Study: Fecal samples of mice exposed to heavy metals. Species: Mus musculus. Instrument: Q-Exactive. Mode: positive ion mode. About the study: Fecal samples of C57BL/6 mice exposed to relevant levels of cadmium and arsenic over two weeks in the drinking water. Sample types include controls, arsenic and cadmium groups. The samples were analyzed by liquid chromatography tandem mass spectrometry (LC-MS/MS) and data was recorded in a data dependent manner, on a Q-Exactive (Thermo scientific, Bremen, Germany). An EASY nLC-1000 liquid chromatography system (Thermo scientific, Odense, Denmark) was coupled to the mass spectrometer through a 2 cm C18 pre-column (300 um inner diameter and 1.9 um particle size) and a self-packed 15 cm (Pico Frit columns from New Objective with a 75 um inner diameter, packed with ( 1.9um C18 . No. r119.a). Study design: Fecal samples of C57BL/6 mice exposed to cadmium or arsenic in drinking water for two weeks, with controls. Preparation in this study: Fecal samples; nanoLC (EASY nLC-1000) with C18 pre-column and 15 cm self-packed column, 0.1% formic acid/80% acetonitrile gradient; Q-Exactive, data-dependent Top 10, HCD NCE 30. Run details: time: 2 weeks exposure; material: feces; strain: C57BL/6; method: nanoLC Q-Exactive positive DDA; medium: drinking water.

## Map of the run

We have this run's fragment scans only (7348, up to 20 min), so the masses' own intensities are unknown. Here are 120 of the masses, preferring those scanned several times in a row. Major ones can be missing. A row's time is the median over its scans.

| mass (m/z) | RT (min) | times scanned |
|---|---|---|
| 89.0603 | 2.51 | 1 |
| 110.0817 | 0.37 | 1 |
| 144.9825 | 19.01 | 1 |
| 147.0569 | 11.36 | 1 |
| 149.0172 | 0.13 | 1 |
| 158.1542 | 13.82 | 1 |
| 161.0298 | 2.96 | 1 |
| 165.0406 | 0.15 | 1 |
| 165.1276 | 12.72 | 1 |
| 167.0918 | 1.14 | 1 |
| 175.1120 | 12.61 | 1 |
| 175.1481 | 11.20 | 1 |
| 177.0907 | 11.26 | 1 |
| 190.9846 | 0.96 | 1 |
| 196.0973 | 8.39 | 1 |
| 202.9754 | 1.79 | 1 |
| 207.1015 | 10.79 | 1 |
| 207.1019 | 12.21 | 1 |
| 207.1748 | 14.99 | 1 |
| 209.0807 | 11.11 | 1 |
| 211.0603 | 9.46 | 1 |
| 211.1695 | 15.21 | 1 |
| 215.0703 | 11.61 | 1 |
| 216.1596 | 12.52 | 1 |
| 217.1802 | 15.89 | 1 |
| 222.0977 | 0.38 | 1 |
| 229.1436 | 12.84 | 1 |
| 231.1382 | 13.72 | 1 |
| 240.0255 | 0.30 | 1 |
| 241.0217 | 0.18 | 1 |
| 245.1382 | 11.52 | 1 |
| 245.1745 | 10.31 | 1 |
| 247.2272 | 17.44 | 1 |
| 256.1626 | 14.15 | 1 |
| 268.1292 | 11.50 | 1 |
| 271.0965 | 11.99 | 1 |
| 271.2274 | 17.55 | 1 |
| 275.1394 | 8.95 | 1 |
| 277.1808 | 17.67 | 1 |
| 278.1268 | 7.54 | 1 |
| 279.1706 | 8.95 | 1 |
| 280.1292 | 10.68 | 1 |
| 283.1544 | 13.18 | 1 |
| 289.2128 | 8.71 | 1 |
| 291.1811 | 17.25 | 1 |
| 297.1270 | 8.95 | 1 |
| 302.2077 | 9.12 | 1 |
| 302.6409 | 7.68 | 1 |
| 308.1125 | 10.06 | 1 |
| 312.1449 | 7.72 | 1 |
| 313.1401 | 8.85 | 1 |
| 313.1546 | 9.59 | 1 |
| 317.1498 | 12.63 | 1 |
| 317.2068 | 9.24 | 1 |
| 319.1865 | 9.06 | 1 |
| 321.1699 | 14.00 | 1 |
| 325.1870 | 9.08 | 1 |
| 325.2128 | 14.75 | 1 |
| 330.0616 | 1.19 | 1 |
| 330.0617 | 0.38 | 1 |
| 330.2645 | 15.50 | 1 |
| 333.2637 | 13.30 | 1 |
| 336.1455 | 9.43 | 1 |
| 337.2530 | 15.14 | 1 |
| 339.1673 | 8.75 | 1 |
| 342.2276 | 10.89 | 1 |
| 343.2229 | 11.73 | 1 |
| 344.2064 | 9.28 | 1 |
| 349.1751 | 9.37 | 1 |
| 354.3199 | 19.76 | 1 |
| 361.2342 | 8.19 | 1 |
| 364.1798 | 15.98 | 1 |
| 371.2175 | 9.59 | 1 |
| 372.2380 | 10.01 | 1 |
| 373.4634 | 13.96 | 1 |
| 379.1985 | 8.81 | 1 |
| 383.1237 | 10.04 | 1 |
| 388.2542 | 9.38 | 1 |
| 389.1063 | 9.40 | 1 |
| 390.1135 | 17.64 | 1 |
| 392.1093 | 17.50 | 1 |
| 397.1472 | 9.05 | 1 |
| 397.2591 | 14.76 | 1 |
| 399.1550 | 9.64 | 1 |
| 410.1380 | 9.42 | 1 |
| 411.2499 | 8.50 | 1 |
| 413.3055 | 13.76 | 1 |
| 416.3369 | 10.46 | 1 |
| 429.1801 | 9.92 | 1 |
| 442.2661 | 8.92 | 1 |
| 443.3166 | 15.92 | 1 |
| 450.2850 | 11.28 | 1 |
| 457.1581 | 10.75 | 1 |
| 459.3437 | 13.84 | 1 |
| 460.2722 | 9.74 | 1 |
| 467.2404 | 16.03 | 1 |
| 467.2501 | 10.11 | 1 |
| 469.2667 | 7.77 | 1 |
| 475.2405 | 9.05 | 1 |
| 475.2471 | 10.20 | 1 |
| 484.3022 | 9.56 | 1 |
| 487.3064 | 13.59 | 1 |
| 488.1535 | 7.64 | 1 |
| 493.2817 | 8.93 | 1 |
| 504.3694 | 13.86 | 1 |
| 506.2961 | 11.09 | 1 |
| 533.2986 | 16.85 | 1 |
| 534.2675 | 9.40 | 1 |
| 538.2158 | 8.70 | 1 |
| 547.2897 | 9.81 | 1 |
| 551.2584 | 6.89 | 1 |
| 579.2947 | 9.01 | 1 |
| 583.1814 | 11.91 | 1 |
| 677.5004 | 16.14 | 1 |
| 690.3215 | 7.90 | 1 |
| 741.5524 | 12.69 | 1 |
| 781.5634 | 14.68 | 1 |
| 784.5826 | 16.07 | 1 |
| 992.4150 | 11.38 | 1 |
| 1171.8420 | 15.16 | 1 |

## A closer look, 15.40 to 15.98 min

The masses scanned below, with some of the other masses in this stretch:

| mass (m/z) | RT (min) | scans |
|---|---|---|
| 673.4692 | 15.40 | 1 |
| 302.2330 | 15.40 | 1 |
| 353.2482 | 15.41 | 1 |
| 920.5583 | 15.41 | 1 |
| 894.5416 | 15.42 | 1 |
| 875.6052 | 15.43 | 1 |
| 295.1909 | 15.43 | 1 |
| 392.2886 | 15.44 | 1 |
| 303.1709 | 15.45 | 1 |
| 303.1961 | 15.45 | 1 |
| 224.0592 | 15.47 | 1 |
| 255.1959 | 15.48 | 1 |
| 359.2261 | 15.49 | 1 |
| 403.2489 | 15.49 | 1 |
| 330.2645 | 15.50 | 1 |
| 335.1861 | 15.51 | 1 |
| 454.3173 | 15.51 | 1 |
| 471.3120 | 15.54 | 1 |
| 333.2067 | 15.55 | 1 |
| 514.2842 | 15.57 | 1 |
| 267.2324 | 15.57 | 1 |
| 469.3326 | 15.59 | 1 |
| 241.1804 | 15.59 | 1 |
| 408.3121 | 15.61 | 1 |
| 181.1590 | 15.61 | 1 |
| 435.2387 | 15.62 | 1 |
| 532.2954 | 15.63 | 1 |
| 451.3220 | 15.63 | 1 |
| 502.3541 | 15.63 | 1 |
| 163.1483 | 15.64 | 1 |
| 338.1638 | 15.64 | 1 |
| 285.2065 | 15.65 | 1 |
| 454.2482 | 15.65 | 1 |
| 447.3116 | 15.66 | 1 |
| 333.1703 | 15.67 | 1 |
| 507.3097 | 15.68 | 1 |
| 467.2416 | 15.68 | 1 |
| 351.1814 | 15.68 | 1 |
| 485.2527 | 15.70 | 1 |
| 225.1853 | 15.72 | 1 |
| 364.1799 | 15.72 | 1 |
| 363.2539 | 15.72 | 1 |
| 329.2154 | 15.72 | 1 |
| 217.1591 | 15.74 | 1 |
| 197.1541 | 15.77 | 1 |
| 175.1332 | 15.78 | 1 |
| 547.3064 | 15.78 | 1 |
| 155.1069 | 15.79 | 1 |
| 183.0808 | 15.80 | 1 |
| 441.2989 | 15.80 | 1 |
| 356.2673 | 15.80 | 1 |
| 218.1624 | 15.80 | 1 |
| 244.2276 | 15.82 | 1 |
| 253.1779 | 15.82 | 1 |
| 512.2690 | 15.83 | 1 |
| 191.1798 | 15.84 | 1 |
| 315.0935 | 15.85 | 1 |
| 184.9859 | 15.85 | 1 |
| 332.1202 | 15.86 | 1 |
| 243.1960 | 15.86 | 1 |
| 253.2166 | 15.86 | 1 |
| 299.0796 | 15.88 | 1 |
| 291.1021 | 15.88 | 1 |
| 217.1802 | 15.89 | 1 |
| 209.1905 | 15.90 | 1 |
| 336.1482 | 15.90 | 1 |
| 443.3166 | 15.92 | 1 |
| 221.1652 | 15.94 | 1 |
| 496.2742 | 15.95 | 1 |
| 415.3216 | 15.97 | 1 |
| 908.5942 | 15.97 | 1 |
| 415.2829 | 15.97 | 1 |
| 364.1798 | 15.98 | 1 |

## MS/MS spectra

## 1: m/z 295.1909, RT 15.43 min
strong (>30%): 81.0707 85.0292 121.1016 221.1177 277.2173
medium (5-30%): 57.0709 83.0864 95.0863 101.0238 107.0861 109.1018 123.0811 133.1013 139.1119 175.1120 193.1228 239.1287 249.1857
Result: The ion is C17H27O4+.
Peak formulas, by exact mass:
57.0709 C4H9+
81.0707 C6H9+
83.0864 C6H11+
85.0292 C4H5O2+
95.0863 C7H11+
101.0238 C4H5O3+ loss of C13H22O
107.0861 C8H11+ loss of C9H16O4
109.1018 C8H13+ loss of C9H14O4
121.1016 C9H13+ loss of C8H14O4
123.0811 C8H11O+ loss of C9H16O3
133.1013 C10H13+ loss of C7H14O4
139.1119 C9H15O+ loss of C8H12O3
175.1120 C12H15O+ loss of C5H12O3
193.1228 C12H17O2+ loss of C5H10O2
221.1177 C13H17O3+ loss of C4H10O
239.1287 C13H19O4+ loss of C4H8
249.1857 C16H25O2+ loss of CH2O2

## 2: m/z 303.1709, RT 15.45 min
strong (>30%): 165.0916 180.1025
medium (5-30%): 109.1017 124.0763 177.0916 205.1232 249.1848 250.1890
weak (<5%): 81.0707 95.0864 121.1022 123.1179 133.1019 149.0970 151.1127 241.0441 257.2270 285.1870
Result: C17H23N2O3+; most likely C17H22N2O3 as [M+H]+. No structure assigned.
Peak formulas, by exact mass:
95.0864 C7H11+
109.1017 C8H13+ loss of C9H10N2O3
124.0763 C7H10NO+ loss of C10H13NO2
151.1127 C10H15O+ loss of C7H8N2O2
165.0916 C10H13O2+ loss of C7H10N2O
177.0916 C11H13O2+ loss of C6H10N2O
180.1025 C10H14NO2+ loss of C7H9NO
205.1232 C13H17O2+ loss of C4H6N2O

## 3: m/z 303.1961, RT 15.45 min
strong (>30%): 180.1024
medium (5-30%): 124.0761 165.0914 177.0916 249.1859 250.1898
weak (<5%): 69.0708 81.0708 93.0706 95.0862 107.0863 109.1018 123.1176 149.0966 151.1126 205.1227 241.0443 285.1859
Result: The ion is C19H27O3+. This scan alone may not settle the call. Much of the strong signal is not assigned to this ion.

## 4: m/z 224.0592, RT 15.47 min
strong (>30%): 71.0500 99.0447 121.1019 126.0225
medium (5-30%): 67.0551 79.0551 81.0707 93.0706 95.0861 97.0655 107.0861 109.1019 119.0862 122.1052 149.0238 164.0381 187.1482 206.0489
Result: C7H14NO5S+; most likely C7H13NO5S as [M+H]+. No structure assigned.
Candidates for C7H13NO5S [M+H]+, with the chance of each:
2-(4-oxopentanoylamino)ethanesulfonic acid, CC(=O)CCC(=O)NCCS(=O)(=O)O (in silico) 0.13
something else 0.87
Peak formulas, by exact mass:
67.0551 C5H7+ loss of C2H7NO5S
71.0500 C4H7O+ loss of C3H7NO4S
79.0551 C6H7+
81.0707 C6H9+ loss of CH5NO5S
93.0706 C7H9+
95.0861 C7H11+ loss of H3NO5S
97.0655 C6H9O+ loss of CH5NO4S
99.0447 C5H7O2+ loss of C2H7NO3S
126.0225 C2H8NO3S+ loss of C5H6O2
164.0381 C5H10NO3S+ loss of C2H4O2
206.0489 C7H12NO4S+ loss of H2O

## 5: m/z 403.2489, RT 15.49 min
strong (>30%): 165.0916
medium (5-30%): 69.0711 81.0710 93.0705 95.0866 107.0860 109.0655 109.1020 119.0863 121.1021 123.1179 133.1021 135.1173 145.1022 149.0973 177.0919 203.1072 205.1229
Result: C24H35O5+; most likely C24H34O5 as [M+H]+. No structure assigned.
Peak formulas, by exact mass:
69.0711 C5H9+
81.0710 C6H9+
93.0705 C7H9+
95.0866 C7H11+
107.0860 C8H11+
109.0655 C7H9O+
109.1020 C8H13+
119.0863 C9H11+
121.1021 C9H13+
123.1179 C9H15+
133.1021 C10H13+
135.1173 C10H15+
145.1022 C11H13+
149.0973 C10H13O+
165.0916 C10H13O2+
177.0919 C11H13O2+
203.1072 C13H15O2+
205.1229 C13H17O2+ loss of C11H18O3

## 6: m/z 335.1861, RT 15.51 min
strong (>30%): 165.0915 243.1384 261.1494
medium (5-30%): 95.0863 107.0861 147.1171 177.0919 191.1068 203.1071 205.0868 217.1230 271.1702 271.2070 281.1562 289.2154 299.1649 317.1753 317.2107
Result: The ion is C19H27O5+. Class: Benzopyrans.
Peak formulas, by exact mass:
95.0863 C7H11+
107.0861 C8H11+
147.1171 C11H15+ loss of C8H12O5
165.0915 C10H13O2+ loss of C9H14O3
177.0919 C11H13O2+ loss of C8H14O3
191.1068 C12H15O2+ loss of C7H12O3
203.1071 C13H15O2+ loss of C6H12O3
205.0868 C12H13O3+ loss of C7H14O2
217.1230 C14H17O2+ loss of C5H10O3
243.1384 C16H19O2+ loss of C3H8O3
261.1494 C16H21O3+ loss of C3H6O2
271.1702 C18H23O2+ loss of CH2O2 + H2O
281.1562 C19H21O2+ loss of 3 H2O
299.1649 C19H23O3+ loss of 2 H2O
317.1753 C19H25O4+ loss of H2O

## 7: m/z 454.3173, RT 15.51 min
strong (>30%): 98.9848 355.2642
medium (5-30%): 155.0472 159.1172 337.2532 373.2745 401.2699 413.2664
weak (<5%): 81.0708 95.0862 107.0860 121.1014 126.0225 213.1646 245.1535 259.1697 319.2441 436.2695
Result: C25H44NO6+; most likely C25H40O6 as [M+NH4]+. No structure assigned.
Peak formulas, by exact mass:
81.0708 C6H9+
95.0862 C7H11+
159.1172 C12H15+
245.1535 C16H21O2+
319.2441 C24H31+
337.2532 C24H33O+
355.2642 C24H35O2+
373.2745 C24H37O3+
401.2699 C25H37O4+ loss of 2 H2O + NH3

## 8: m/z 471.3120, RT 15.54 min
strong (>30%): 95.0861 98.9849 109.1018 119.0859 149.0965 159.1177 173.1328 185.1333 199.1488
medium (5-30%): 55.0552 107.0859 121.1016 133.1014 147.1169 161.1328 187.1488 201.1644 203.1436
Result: The ion is C29H43O5+.
Peak formulas, by exact mass:
55.0552 C4H7+
95.0861 C7H11+
107.0859 C8H11+
109.1018 C8H13+
119.0859 C9H11+
121.1016 C9H13+
133.1014 C10H13+
147.1169 C11H15+
149.0965 C10H13O+
159.1177 C12H15+
161.1328 C12H17+
173.1328 C13H17+
185.1333 C14H17+
187.1488 C14H19+
199.1488 C15H19+
201.1644 C15H21+
203.1436 C14H19O+

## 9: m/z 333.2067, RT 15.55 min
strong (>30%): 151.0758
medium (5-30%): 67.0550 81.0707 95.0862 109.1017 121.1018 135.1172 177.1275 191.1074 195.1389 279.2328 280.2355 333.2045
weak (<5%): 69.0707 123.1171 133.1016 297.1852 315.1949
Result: The ion is C20H29O4+.
Peak formulas, by exact mass:
67.0550 C5H7+
81.0707 C6H9+
95.0862 C7H11+
109.1017 C8H13+
121.1018 C9H13+
123.1171 C9H15+
135.1172 C10H15+ loss of C10H14O4
151.0758 C9H11O2+ loss of C11H18O2
177.1275 C12H17O+ loss of C8H12O3
191.1074 C12H15O2+ loss of C8H14O2
195.1389 C12H19O2+ loss of C8H10O2
297.1852 C20H25O2+ loss of 2 H2O
333.2045 precursor

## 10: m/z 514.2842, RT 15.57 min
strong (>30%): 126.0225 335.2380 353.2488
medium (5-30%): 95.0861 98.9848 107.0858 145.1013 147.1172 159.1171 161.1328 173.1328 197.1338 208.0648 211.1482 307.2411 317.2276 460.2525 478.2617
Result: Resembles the [M+H]+ spectrum of a known compound (CC(CCC(=O)NCCS(=O)(=O)O)C1CCC2C3C=CC4CC(=O)CCC4(C)C3CC(O)C12C, m/z 496.2727); the precursor differs by +H2O. Ion formula C26H44NO7S+. The link is tentative.
Peak formulas, by exact mass:
95.0861 C7H11+
107.0858 C8H11+
126.0225 C2H8NO3S+
145.1013 C11H13+
147.1172 C11H15+
159.1171 C12H15+
173.1328 C13H17+
197.1338 C15H17+
208.0648 C7H14NO4S+
211.1482 C16H19+
317.2276 C24H29+
335.2380 C24H31O+
353.2488 C24H33O2+
460.2525 C26H38NO4S+ loss of 3 H2O
478.2617 C26H40NO5S+ loss of 2 H2O

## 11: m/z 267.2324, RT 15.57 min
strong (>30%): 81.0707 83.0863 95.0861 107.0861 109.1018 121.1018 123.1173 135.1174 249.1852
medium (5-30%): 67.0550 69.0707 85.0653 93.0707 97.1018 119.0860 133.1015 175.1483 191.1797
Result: C17H31O2+; most likely C17H30O2 as [M+H]+. No structure assigned.
Peak formulas, by exact mass:
67.0550 C5H7+
69.0707 C5H9+ loss of C12H22O2
81.0707 C6H9+ loss of C11H22O2
83.0863 C6H11+ loss of C11H20O2
85.0653 C5H9O+ loss of C12H22O
93.0707 C7H9+ loss of C10H22O2
95.0861 C7H11+ loss of C10H20O2
97.1018 C7H13+ loss of C10H18O2
107.0861 C8H11+ loss of C9H20O2
109.1018 C8H13+ loss of C9H18O2
119.0860 C9H11+
121.1018 C9H13+ loss of C8H18O2
123.1173 C9H15+ loss of C8H16O2
133.1015 C10H13+
135.1174 C10H15+ loss of C7H16O2
191.1797 C14H23+ loss of C3H8O2

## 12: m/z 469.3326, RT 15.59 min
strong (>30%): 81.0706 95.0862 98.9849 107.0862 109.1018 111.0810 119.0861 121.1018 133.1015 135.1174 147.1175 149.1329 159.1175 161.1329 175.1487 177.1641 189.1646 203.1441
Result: The ion is C30H45O4+.
Peak formulas, by exact mass:
81.0706 C6H9+
95.0862 C7H11+
107.0862 C8H11+
109.1018 C8H13+
111.0810 C7H11O+
119.0861 C9H11+
121.1018 C9H13+
133.1015 C10H13+
135.1174 C10H15+
147.1175 C11H15+
149.1329 C11H17+
159.1175 C12H15+
161.1329 C12H17+
175.1487 C13H19+
177.1641 C13H21+
189.1646 C14H21+
203.1441 C14H19O+

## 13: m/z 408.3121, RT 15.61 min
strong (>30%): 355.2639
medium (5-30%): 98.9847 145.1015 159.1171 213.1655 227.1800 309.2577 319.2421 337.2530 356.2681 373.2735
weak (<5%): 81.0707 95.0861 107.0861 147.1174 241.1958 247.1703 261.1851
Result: Tentatively 7alpha-hydroxy-3-oxo-5beta-cholan-24-oate, CC(CCC(=O)O)C1CCC2C3C(O)CC4CC(=O)CCC4(C)C3CCC12C or a related isomer (C24H38O4, [M+NH4]+).
Peak formulas, by exact mass:
81.0707 C6H9+
145.1015 C11H13+
159.1171 C12H15+
213.1655 C16H21+
247.1703 C16H23O2+ loss of C8H19NO2
309.2577 C23H33+
319.2421 C24H31+
337.2530 C24H33O+
355.2639 C24H35O2+ loss of 2 H2O + NH3
373.2735 C24H37O3+ loss of H2O + NH3

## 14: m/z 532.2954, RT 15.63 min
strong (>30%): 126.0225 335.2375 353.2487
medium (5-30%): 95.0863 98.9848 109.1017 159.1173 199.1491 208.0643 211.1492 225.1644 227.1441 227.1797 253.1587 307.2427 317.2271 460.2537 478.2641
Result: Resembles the [M+H]+ spectrum of Taurocholic acid (CC(CCC(O)=NCCS(=O)(=O)O)C1CCC2C3C(O)CC4CC(O)CCC4(C)C3CC(O)C12C, m/z 516.2990); the precursor differs by +O. That gives C26H45NO8S ([M+H]+). The link is tentative.
Peak formulas, by exact mass:
95.0863 C7H11+
109.1017 C8H13+
126.0225 C2H8NO3S+
159.1173 C12H15+
199.1491 C15H19+
208.0643 C7H14NO4S+
211.1492 C16H19+
225.1644 C17H21+
227.1441 C16H19O+
227.1797 C17H23+
253.1587 C18H21O+
335.2375 C24H31O+
353.2487 C24H33O2+
478.2641 C26H40NO5S+ loss of 3 H2O

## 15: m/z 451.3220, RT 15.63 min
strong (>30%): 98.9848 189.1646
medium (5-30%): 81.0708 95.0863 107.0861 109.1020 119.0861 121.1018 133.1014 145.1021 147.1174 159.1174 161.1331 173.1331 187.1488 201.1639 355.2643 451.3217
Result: The ion is C30H43O3+.
Peak formulas, by exact mass:
81.0708 C6H9+
95.0863 C7H11+
107.0861 C8H11+
109.1020 C8H13+
119.0861 C9H11+
121.1018 C9H13+
133.1014 C10H13+
145.1021 C11H13+
147.1174 C11H15+
159.1174 C12H15+
161.1331 C12H17+
173.1331 C13H17+
187.1488 C14H19+
189.1646 C14H21+
201.1639 C15H21+
355.2643 C24H35O2+ loss of C6H8O
451.3217 precursor

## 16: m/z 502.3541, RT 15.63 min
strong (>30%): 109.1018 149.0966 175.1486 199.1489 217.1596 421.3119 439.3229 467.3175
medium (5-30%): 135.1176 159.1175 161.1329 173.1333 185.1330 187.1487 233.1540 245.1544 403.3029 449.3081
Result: The ion is C30H48NO5+.
Peak formulas, by exact mass:
109.1018 C8H13+
135.1176 C10H15+
149.0966 C10H13O+
159.1175 C12H15+
161.1329 C12H17+
173.1333 C13H17+
175.1486 C13H19+
185.1330 C14H17+
187.1487 C14H19+
199.1489 C15H19+
217.1596 C15H21O+
233.1540 C15H21O2+
245.1544 C16H21O2+
403.3029 C29H39O+
421.3119 C29H41O2+
439.3229 C29H43O3+ loss of CH5NO2
449.3081 C30H41O3+ loss of 2 H2O + NH3
467.3175 C30H43O4+ loss of H2O + NH3

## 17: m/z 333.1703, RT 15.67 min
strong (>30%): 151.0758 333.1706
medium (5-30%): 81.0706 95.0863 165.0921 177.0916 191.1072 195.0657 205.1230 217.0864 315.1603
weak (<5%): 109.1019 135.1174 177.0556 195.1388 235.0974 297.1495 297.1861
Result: The ion is C19H25O5+.
Peak formulas, by exact mass:
81.0706 C6H9+
95.0863 C7H11+
109.1019 C8H13+
151.0758 C9H11O2+ loss of C10H14O3
165.0921 C10H13O2+ loss of C9H12O3
177.0556 C10H9O3+ loss of C9H16O2
177.0916 C11H13O2+ loss of C8H12O3
191.1072 C12H15O2+ loss of C7H10O3
195.0657 C10H11O4+ loss of C9H14O
195.1388 C12H19O2+ loss of C7H6O3
205.1230 C13H17O2+ loss of C6H8O3
217.0864 C13H13O3+ loss of C6H12O2
315.1603 C19H23O4+ loss of H2O
333.1706 precursor

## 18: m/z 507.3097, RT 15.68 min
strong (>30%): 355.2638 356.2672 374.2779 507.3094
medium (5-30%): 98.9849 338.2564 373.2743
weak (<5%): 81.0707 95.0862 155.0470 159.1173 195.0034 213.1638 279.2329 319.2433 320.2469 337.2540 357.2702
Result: The ion is C30H44NaO5+. This ion alone may not settle the call.

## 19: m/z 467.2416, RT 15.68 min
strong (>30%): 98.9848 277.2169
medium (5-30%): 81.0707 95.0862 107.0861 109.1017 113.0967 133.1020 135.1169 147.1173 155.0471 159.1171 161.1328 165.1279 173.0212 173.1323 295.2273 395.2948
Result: Ranked ion formulas (unconfirmed): C21H40O9P+, score 0.69; C26H36NaO6+, score 0.13. The first would be C21H39O9P as [M+H]+. Assuming C21H40O9P+: assigned product ions: 295.2273 C18H31O3+, 277.2169 C18H29O2+, 173.1323 C13H17+, 173.0212 C3H10O6P+, 165.1279 C11H17O+, 161.1328 C12H17+, 159.1171 C12H15+, 155.0471 C4H12O4P+, 147.1173 C11H15+, 135.1169 C10H15+, 133.1020 C10H13+, 113.0967 C7H13O+, 109.1017 C8H13+, 107.0861 C8H11+, 98.9848 H4O4P+, 95.0862 C7H11+, 81.0707 C6H9+.

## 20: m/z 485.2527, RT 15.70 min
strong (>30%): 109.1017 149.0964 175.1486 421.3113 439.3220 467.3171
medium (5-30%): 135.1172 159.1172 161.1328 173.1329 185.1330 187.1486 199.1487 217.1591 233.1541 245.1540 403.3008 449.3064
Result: Low-mass fragments fit 173.1329 C13H17+, 161.1328 C12H17+, 159.1172 C12H15+, 135.1172 C10H15+, 109.1017 C8H13+.

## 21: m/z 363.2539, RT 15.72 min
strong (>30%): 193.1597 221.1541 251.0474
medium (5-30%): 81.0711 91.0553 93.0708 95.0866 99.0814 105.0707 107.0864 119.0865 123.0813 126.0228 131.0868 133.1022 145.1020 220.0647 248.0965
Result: C22H35O4+; most likely C22H34O4 as [M+H]+. No structure assigned.
Peak formulas, by exact mass:
81.0711 C6H9+
91.0553 C7H7+
93.0708 C7H9+
95.0866 C7H11+
99.0814 C6H11O+
105.0707 C8H9+
107.0864 C8H11+
119.0865 C9H11+
123.0813 C8H11O+
131.0868 C10H11+
133.1022 C10H13+
145.1020 C11H13+
193.1597 C13H21O+ loss of C9H14O3
221.1541 C14H21O2+ loss of C8H14O2

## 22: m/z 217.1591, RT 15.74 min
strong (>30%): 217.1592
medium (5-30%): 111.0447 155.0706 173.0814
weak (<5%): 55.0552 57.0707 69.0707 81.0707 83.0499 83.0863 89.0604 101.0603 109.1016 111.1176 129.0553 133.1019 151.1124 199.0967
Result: Best ion formula, uncertain: C15H21O+.

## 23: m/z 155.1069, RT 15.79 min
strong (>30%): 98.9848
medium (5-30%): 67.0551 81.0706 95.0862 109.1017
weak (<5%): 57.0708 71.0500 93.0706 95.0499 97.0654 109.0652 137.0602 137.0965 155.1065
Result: C9H15O2+; most likely C9H14O2 as [M+H]+. No structure assigned. Much of the strong signal is not assigned to this ion.

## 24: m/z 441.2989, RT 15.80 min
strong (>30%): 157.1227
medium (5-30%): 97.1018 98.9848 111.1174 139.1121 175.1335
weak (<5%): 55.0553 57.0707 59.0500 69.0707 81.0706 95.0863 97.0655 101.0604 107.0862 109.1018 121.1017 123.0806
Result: Best ion formula, uncertain: C26H42NaO4+. The call may need more than this one scan.
Candidates for C26H42O4 [M+Na]+, with the chance of each:
Diisononyl phthalate, CC(C)CCCCCCOC(=O)c1ccccc1C(=O)OCCCCCCC(C)C 0.15
Dinonyl phthalate, CCCCCCCCCOC(=O)c1ccccc1C(=O)OCCCCCCCCC 0.07
Bis(3,5,5-trimethylhexyl) phthalate, CC(CCOC(=O)c1ccccc1C(=O)OCCC(C)CC(C)(C)C)CC(C)(C)C 0.04
something else 0.74
Peak formulas, by exact mass:
69.0707 C5H9+
97.1018 C7H13+
111.1174 C8H15+
139.1121 C9H15O+
157.1227 C9H17O2+
175.1335 C9H19O3+

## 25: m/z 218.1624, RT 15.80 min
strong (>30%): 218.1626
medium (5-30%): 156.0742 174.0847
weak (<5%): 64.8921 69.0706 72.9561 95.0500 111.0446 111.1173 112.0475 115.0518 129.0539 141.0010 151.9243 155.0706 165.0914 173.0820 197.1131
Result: Low-mass fragments fit 111.1173 C8H15+, 69.0706 C5H9+.

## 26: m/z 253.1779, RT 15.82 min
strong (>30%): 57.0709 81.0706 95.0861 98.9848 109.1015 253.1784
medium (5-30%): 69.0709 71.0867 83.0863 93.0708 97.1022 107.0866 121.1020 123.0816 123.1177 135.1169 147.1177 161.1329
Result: Best ion formula, uncertain: C13H26NaO3+.
Peak formulas, by exact mass:
57.0709 C4H9+ loss of C9H17NaO3
69.0709 C5H9+ loss of C8H17NaO3
71.0867 C5H11+ loss of C8H15NaO3
81.0706 C6H9+
83.0863 C6H11+ loss of C7H15NaO3
93.0708 C7H9+
95.0861 C7H11+
97.1022 C7H13+ loss of C6H13NaO3
107.0866 C8H11+
109.1015 C8H13+
121.1020 C9H13+
123.0816 C8H11O+
123.1177 C9H15+
135.1169 C10H15+
147.1177 C11H15+
161.1329 C12H17+
253.1784 precursor

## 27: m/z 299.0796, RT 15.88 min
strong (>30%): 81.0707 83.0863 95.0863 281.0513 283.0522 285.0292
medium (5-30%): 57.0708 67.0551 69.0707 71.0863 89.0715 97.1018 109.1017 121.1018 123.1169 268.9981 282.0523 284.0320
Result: Low-mass fragments fit 123.1169 C9H15+, 121.1018 C9H13+, 109.1017 C8H13+, 97.1018 C7H13+, 95.0863 C7H11+, 89.0715 C3H9N2O+, 83.0863 C6H11+, 81.0707 C6H9+, 71.0863 C5H11+, 69.0707 C5H9+, 67.0551 C5H7+, 57.0708 C4H9+.

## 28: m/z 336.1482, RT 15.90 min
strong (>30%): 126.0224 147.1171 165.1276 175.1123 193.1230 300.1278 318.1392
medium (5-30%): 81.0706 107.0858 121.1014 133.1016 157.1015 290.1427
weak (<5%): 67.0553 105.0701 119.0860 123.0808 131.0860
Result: Best ion formula, uncertain: C14H26NO6S+.
Peak formulas, by exact mass:
67.0553 C5H7+
81.0706 C6H9+
105.0701 C8H9+
107.0858 C8H11+
119.0860 C9H11+
121.1014 C9H13+
123.0808 C8H11O+
126.0224 C2H8NO3S+
131.0860 C10H11+
133.1016 C10H13+
147.1171 C11H15+
157.1015 C12H13+
165.1276 C11H17O+ loss of C3H9NO5S
175.1123 C12H15O+
193.1230 C12H17O2+
290.1427 C13H24NO4S+ loss of CH2O2
300.1278 C14H22NO4S+ loss of 2 H2O
318.1392 C14H24NO5S+ loss of H2O

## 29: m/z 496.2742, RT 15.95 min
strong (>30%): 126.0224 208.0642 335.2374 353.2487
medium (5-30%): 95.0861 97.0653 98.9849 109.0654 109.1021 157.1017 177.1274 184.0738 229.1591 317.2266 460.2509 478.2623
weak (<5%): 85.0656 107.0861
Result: [M+H-H2O]+ of C26H43NO7S; probably CC(CCC(=O)NCCS(=O)(=O)O)C1CCC2C3C(O)CC4CC(=O)CCC4(C)C3CC(O)C12C or a near isomer. Class: Steroids and steroid derivatives.
Candidates, with the chance of each:
CC(CCC(=O)NCCS(=O)(=O)O)C1CCC2C3C(O)CC4CC(=O)CCC4(C)C3CC(O)C12C as [M+H-H2O]+ 0.19
CC(CCC(=O)NCCS(=O)(=O)O)C1CCC2C3CCC4CC(=O)CCC4(C)C3=CC(O)C12C as [M+H]+ (in silico) 0.11
something else 0.70
Peak formulas, by exact mass:
85.0656 C5H9O+
95.0861 C7H11+
97.0653 C6H9O+
107.0861 C8H11+
109.0654 C7H9O+
109.1021 C8H13+
126.0224 C2H8NO3S+
157.1017 C12H13+
177.1274 C12H17O+
208.0642 C7H14NO4S+
229.1591 C16H21O+
317.2266 C24H29+
335.2374 C24H31O+
353.2487 C24H33O2+
478.2623 C26H40NO5S+ loss of H2O

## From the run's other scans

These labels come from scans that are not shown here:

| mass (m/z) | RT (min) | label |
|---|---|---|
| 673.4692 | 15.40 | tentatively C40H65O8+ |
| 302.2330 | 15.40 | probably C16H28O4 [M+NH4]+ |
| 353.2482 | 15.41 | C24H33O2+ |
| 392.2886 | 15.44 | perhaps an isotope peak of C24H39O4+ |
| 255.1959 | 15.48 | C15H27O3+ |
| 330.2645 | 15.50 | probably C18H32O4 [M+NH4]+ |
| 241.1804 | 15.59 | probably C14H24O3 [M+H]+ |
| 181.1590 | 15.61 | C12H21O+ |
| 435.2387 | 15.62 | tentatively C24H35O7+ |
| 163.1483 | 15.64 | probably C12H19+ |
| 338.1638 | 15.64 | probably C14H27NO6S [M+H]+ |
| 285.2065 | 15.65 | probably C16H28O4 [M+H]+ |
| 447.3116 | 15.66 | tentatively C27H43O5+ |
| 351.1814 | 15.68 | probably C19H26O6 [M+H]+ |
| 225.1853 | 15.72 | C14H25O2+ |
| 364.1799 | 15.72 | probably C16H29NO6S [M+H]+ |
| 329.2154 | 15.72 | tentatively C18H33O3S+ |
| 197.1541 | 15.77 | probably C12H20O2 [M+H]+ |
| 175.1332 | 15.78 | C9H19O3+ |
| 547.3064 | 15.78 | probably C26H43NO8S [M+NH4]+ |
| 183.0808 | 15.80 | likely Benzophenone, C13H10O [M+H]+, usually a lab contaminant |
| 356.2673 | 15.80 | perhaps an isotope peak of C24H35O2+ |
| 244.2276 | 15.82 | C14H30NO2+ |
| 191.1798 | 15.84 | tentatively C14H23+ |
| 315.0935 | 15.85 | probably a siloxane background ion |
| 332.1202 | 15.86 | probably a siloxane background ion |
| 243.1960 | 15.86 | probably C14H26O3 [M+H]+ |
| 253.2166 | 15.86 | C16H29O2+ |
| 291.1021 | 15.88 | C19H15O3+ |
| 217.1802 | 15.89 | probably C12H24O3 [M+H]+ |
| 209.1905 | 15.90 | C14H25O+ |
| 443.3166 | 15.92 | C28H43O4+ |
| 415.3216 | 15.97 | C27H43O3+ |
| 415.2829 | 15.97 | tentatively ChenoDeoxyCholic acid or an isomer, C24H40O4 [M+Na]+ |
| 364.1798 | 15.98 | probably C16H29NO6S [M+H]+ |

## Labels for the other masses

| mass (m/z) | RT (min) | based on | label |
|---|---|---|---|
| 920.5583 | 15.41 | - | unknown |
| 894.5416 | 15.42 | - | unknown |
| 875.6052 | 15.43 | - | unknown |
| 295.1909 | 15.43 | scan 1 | C17H27O4+ |
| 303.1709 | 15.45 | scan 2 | probably C17H22N2O3 [M+H]+ |
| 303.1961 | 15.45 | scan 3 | probably C19H27O3+ (the spectrum may be mixed) |
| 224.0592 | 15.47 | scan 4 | probably C7H13NO5S [M+H]+ |
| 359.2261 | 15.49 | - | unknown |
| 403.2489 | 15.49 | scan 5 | probably C24H34O5 [M+H]+ |
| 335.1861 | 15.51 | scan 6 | C19H27O5+ |
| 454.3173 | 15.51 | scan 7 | probably C25H40O6 [M+NH4]+ |
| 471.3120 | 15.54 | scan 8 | C29H43O5+ |
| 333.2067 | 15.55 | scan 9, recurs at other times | C20H29O4+ (perhaps background, or a peak's tail) |
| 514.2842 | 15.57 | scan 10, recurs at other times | C26H44NO7S+ (perhaps background, or a peak's tail) |
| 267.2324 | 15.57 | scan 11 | probably C17H30O2 [M+H]+ |
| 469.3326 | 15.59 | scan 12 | C30H45O4+ |
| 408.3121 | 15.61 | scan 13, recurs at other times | tentatively 7alpha-hydroxy-3-oxo-5beta-cholan-24-oate or an isomer, C24H38O4 [M+NH4]+ (perhaps background, or a peak's tail) |
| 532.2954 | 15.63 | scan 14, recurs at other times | probably C26H45NO8S [M+H]+ (perhaps background, or a peak's tail) |
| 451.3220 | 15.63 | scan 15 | C30H43O3+ |
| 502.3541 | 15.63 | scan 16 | C30H48NO5+ |
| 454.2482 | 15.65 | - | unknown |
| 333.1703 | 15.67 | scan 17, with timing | probably [M+H-H2O]+ of the molecule that gives 351.1814 (C19H26O6) |
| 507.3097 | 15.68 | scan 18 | probably C30H44NaO5+ |
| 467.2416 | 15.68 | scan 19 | unknown |
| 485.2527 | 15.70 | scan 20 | unknown |
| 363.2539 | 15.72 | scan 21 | probably C22H34O4 [M+H]+ |
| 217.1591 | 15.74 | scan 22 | tentatively C15H21O+ |
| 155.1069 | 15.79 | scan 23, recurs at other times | probably C9H14O2 [M+H]+ (the spectrum may be mixed) (perhaps background, or a peak's tail) |
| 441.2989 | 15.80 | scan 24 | tentatively C26H42NaO4+ |
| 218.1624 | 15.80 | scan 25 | unknown |
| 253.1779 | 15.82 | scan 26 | tentatively C13H26NaO3+ |
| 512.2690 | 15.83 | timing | probably [M+H-H2O]+ of the molecule that gives 547.3064 (C26H43NO8S) |
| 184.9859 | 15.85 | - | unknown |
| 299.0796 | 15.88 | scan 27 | unknown |
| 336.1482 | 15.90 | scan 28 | tentatively C14H26NO6S+ |
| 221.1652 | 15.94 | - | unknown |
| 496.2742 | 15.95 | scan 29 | likely CC(CCC(=O)NCCS(=O)(=O)O)C1CCC2C3C(O)CC4CC(=O)CCC4(C)C3CC(O)C12C or an isomer, C26H43NO7S [M+H-H2O]+ |
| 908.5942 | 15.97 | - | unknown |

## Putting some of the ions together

- At 15.68 min, 2 masses probably come from one molecule, C19H26O6: 351.1814 [M+H]+ and 333.1703 [M+H-H2O]+.
- At 15.78 min, 2 masses probably come from one molecule, C26H43NO8S: 547.3064 [M+NH4]+ and 512.2690 [M+H-H2O]+.